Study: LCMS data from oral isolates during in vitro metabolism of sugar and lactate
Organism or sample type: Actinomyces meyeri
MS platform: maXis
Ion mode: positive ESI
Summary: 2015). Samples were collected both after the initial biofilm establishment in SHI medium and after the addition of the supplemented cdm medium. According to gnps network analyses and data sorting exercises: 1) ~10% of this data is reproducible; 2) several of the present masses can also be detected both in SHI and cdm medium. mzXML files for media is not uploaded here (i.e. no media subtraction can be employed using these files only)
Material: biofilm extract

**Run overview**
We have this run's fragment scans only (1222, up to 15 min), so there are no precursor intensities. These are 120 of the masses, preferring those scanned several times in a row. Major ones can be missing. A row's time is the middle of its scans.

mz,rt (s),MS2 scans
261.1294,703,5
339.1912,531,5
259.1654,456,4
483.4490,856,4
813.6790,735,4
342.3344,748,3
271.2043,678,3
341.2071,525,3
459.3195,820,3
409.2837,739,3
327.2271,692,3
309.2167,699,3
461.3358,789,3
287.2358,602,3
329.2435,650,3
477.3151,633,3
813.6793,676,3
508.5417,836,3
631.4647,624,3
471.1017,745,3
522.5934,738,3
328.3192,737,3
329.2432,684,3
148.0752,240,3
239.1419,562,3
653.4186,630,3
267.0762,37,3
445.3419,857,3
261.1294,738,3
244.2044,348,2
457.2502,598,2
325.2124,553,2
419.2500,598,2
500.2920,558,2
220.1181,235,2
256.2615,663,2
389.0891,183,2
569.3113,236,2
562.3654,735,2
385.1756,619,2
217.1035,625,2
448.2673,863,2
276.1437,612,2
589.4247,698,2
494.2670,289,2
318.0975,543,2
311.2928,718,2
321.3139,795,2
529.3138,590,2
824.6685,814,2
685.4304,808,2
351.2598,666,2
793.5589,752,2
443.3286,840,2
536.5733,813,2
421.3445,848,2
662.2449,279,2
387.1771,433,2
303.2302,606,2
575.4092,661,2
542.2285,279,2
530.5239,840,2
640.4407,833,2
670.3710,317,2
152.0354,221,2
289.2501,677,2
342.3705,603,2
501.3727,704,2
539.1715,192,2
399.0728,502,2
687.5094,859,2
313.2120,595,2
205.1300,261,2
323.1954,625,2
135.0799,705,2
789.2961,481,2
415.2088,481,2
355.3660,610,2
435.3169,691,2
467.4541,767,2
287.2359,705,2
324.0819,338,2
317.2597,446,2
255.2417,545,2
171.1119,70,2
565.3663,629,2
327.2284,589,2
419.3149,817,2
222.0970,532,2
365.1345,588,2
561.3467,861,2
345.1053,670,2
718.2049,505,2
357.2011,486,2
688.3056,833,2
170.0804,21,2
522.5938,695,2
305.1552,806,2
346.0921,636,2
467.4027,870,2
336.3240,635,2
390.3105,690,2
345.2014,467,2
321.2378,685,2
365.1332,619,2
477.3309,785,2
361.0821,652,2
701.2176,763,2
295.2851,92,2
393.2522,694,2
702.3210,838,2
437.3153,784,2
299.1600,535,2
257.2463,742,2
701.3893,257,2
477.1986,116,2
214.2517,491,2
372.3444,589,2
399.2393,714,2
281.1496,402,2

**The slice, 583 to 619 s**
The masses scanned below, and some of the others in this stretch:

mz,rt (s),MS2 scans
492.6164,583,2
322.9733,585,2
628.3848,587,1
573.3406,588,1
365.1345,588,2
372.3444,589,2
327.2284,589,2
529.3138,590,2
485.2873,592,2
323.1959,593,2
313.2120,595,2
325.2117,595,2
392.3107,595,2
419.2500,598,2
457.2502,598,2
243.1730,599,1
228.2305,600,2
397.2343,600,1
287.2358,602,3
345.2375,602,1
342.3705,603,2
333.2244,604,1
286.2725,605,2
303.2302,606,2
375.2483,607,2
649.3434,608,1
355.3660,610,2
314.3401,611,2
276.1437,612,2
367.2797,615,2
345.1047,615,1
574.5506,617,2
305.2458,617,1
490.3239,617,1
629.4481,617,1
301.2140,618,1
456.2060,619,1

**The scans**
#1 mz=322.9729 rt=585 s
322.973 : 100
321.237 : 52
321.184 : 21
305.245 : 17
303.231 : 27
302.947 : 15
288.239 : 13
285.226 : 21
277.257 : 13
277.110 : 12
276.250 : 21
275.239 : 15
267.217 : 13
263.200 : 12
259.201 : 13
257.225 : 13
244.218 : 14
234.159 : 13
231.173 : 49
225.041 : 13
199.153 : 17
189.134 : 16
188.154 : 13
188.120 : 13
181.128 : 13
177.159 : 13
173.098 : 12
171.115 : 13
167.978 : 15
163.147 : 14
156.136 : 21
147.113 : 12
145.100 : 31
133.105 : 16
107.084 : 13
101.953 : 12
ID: Best ion formula, uncertain: C14H8N2NaS3+. Another ion of the same compound would help confirm this. Some main peaks are unassigned, so the spectrum may be mixed.

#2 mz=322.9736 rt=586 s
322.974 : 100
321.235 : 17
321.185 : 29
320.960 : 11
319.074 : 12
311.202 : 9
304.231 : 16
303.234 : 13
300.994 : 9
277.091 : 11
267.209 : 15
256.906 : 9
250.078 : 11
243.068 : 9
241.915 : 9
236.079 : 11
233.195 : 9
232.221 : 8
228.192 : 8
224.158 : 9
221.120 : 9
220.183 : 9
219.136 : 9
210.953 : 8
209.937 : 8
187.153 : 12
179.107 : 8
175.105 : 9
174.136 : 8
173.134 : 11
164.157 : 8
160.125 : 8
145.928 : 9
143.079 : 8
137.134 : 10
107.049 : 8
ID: Best ion formula, uncertain: C14H8N2NaS3+. Another ion of the same compound would help confirm this. Some main peaks are unassigned, so the spectrum may be mixed.

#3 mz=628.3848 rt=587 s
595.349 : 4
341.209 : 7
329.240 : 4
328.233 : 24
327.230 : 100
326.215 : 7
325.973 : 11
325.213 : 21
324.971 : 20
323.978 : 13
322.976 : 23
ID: Formula candidates: C29H59NO11P+, score 0.09. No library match.

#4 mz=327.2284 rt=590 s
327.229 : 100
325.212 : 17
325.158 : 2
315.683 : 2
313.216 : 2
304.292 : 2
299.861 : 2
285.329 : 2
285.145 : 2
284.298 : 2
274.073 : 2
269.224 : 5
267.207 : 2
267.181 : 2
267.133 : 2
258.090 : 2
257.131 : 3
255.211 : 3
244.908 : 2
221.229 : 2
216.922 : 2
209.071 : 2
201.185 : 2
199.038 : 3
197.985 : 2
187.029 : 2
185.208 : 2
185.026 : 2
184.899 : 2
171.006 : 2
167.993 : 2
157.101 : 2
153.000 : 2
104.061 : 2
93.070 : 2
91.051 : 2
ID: Best ion formula, uncertain: C20H32NaO2+. Another ion of the same compound would help confirm this.

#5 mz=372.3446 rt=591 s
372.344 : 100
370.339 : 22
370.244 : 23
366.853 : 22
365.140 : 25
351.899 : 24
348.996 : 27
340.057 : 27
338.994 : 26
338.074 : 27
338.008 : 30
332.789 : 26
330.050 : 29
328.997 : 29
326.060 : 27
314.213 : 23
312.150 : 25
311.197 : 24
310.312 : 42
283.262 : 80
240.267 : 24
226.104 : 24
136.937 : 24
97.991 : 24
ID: Best ion formula, uncertain: C22H46NO3+. This scan alone may not settle the call.

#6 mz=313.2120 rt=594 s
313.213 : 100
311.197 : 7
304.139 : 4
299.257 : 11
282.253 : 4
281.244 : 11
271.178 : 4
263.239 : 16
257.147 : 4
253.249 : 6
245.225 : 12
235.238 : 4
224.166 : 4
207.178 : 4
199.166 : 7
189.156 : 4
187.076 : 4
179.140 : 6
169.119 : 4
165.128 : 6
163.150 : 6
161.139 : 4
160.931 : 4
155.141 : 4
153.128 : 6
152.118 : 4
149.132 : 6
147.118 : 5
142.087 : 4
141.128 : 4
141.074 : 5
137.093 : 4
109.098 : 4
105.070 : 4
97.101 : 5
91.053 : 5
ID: Precursor loses C4H8 to 257.147. By mass alone: 161.139 C6H17N4O+, 97.101 C7H13+. No confident formula. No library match.

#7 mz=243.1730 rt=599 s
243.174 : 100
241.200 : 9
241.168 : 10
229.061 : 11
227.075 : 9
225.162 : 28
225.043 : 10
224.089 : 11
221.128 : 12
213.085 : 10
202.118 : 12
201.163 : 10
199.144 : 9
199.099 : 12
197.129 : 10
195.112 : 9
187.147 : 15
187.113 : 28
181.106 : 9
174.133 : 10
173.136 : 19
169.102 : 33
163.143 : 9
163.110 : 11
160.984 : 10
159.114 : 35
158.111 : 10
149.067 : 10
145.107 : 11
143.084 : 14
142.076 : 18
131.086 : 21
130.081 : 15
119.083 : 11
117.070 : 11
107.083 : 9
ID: Best ion formula, uncertain: C17H23O+. This scan alone may not settle the call.

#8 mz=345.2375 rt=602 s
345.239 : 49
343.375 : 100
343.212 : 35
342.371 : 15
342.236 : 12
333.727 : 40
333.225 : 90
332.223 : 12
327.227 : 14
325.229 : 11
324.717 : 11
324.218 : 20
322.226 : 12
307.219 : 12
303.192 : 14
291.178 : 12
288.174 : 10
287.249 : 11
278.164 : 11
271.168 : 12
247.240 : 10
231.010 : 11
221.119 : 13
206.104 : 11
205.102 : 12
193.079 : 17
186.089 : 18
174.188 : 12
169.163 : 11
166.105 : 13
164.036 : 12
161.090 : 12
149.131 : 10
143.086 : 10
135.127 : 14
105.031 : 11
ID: Precursor loses H2O to 327.227, HF to 325.229. By mass alone: 161.090 C6H13N2O3+. No confident formula. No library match.

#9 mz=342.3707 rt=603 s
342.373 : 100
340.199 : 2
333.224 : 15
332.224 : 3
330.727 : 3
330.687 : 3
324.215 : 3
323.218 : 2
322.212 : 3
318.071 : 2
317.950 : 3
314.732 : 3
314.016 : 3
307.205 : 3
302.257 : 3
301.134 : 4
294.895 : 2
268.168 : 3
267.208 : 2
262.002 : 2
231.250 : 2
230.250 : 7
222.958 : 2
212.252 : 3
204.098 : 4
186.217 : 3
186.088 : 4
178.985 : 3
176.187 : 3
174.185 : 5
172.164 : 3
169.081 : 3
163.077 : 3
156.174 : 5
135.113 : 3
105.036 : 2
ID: By mass alone: 174.185 C10H24NO+, 156.174 C10H22N+. No confident formula. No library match.

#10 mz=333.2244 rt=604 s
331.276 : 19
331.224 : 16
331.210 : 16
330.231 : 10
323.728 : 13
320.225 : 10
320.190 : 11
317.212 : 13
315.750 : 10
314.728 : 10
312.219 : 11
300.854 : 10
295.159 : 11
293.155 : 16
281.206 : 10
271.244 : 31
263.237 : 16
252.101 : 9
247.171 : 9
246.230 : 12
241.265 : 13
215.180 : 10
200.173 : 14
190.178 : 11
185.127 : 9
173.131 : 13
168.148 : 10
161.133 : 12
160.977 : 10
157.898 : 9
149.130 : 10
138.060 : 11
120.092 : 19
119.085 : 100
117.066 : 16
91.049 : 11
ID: Formula candidates: C21H33OS+, score 0.10. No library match.

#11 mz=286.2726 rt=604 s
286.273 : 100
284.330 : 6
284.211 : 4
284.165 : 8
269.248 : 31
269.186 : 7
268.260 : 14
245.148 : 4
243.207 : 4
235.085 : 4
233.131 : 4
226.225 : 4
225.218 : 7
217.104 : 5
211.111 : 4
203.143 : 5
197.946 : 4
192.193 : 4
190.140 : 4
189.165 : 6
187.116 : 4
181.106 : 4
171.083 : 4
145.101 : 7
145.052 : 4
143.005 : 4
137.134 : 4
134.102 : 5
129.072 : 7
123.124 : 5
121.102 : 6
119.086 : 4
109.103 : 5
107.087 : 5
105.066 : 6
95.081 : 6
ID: Best ion formula, uncertain: C17H36NO2+.

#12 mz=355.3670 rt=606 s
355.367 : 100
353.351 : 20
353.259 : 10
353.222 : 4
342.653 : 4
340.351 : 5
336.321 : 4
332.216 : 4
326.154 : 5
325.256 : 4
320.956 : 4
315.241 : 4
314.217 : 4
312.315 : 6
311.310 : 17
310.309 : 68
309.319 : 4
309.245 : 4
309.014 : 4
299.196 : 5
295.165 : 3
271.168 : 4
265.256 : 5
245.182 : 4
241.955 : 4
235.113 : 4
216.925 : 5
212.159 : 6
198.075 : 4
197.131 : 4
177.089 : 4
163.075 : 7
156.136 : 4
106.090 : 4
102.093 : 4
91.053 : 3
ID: Best ion formula, uncertain: C22H47N2O+. This scan alone may not settle the call.
Peak assignments: m/z 91.053 C7H7+; m/z 102.093 C5H12NO+; m/z 310.309 C20H40NO+ loss of C2H7N; m/z 355.367 C22H47N2O+ precursor
Ranked candidates for C22H46N2O [M+H]+: N-[2-(dimethylamino)ethyl]octadecanamide, CCCCCCCCCCCCCCCCCC(=O)NCCN(C)C, p=10%; something else, p=90%

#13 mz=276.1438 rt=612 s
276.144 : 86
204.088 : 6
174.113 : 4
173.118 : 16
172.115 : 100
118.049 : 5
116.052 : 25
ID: Formula candidates: C16H22NOS+, score 0.22. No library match.

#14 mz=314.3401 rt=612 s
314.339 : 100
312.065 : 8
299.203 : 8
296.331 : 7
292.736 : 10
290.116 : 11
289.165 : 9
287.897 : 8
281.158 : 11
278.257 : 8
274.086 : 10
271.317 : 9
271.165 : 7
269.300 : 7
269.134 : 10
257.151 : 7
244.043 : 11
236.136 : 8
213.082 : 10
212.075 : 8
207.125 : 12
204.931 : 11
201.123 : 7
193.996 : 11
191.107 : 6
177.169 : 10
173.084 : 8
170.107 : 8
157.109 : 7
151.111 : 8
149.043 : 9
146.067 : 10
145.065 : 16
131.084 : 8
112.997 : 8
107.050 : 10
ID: Best ion formula, uncertain: C20H44NO+. This scan alone may not settle the call.

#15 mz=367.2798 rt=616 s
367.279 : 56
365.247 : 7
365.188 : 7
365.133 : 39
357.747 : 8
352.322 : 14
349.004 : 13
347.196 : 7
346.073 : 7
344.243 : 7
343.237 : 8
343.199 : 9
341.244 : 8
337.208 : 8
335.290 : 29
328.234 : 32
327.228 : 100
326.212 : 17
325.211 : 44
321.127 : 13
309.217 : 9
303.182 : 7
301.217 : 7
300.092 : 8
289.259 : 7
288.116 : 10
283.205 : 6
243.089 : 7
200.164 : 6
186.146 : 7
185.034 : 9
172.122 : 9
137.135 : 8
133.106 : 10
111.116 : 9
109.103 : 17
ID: By mass alone: 111.116 C8H15+, 109.103 C8H13+. No confident formula. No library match.

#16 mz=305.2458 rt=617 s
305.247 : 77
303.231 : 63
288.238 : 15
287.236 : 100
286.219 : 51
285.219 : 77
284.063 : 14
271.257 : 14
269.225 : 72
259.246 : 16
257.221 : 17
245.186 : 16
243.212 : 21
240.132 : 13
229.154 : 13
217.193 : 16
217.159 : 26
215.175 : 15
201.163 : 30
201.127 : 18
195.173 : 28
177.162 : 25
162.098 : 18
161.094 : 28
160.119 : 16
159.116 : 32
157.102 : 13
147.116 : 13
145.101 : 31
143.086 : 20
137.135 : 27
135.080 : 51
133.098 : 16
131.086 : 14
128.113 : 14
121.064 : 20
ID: Best ion formula, uncertain: C20H33O2+.
Peak assignments: m/z 121.064 C8H9O+; m/z 131.086 C10H11+; m/z 135.080 C9H11O+; m/z 143.086 C11H11+; m/z 145.101 C11H13+; m/z 147.116 C11H15+; m/z 157.102 C12H13+; m/z 159.116 C12H15+; m/z 177.162 C13H21+; m/z 195.173 C13H23O+; m/z 201.163 C15H21+; m/z 217.159 C15H21O+ loss of C5H12O; m/z 217.193 C16H25+ loss of C4H8O2; m/z 243.212 C18H27+ loss of C2H6O2; m/z 269.225 C20H29+ loss of 2 H2O; m/z 287.236 C20H31O+ loss of H2O; m/z 305.247 C20H33O2+ precursor

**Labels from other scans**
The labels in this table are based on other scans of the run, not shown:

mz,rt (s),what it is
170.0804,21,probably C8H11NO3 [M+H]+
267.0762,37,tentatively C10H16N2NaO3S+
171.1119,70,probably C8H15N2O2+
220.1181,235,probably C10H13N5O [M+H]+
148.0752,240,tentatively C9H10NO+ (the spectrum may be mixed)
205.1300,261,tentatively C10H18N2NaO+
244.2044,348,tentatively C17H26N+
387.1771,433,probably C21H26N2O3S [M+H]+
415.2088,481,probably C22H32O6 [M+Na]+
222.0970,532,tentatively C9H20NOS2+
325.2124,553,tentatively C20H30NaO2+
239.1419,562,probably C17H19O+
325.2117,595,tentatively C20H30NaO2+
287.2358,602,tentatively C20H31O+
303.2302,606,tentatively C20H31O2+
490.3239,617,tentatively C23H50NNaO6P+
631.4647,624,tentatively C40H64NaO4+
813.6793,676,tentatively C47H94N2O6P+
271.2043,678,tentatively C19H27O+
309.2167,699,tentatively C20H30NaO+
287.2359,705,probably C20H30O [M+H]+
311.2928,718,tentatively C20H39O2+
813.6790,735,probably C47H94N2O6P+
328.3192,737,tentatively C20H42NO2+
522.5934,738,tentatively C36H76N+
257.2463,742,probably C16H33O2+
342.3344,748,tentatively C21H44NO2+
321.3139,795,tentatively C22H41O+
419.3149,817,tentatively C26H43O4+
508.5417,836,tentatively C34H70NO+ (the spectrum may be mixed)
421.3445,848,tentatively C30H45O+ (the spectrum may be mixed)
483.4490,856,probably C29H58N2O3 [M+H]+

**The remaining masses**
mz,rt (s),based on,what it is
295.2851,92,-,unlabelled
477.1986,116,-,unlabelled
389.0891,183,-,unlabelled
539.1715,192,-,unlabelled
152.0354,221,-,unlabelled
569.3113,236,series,"probably an ethoxylated polymer, in a series with steps of C2H4O"
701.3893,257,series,"probably an ethoxylated polymer, in a series with steps of C2H4O"
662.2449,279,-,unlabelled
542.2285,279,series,"probably an ethoxylated polymer, in a series with steps of C2H4O"
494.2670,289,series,"probably an ethoxylated polymer, in a series with steps of C2H4O"
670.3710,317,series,"probably an ethoxylated polymer, in a series with steps of C2H4O"
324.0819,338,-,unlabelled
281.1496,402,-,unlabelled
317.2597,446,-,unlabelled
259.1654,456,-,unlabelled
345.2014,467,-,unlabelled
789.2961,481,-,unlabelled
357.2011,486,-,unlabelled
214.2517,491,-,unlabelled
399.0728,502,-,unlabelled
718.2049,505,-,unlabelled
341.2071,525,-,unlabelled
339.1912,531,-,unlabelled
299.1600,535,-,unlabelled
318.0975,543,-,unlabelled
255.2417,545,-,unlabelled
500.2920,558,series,"probably an ethoxylated polymer, in a series with steps of C2H4O"
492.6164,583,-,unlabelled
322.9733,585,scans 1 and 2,tentatively C14H8N2NaS3+ (the spectrum may be mixed)
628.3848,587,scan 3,unlabelled
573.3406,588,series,"probably an ethoxylated polymer, in a series with steps of C2H4O"
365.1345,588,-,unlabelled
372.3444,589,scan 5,tentatively C22H46NO3+
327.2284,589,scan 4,tentatively C20H32NaO2+
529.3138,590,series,"probably an ethoxylated polymer, in a series with steps of C2H4O"
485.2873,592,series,"probably an ethoxylated polymer, in a series with steps of C2H4O"
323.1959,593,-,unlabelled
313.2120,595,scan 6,unlabelled
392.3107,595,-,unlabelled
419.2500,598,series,"probably an ethoxylated polymer, in a series with steps of C2H4O"
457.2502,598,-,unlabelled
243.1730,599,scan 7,tentatively C17H23O+
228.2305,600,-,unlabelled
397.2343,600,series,"probably an ethoxylated polymer, in a series with steps of C2H4O"
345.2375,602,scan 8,unlabelled
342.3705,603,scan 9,unlabelled
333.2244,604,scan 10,unlabelled
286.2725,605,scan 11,tentatively C17H36NO2+
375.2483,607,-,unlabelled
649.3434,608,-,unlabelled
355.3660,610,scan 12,tentatively C22H47N2O+
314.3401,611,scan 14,tentatively C20H44NO+
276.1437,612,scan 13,unlabelled
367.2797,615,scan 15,unlabelled
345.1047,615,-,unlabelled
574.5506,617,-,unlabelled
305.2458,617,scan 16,tentatively C20H33O2+
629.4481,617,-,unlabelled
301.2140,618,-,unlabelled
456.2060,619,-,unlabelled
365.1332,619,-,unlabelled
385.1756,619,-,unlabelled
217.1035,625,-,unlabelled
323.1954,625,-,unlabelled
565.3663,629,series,"probably an ethoxylated polymer, in a series with steps of C2H4O"
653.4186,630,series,"probably an ethoxylated polymer, in a series with steps of C2H4O"
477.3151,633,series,"probably an ethoxylated polymer, in a series with steps of C2H4O"
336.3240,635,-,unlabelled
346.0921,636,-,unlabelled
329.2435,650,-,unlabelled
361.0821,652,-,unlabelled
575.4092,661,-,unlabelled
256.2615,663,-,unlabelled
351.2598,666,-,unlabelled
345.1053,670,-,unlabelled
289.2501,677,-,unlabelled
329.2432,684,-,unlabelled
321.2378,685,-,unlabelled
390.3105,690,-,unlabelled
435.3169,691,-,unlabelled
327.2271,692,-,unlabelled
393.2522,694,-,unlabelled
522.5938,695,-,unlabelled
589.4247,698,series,"probably an ethoxylated polymer, in a series with steps of C2H4O"
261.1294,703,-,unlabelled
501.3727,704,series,"probably an ethoxylated polymer, in a series with steps of C2H4O"
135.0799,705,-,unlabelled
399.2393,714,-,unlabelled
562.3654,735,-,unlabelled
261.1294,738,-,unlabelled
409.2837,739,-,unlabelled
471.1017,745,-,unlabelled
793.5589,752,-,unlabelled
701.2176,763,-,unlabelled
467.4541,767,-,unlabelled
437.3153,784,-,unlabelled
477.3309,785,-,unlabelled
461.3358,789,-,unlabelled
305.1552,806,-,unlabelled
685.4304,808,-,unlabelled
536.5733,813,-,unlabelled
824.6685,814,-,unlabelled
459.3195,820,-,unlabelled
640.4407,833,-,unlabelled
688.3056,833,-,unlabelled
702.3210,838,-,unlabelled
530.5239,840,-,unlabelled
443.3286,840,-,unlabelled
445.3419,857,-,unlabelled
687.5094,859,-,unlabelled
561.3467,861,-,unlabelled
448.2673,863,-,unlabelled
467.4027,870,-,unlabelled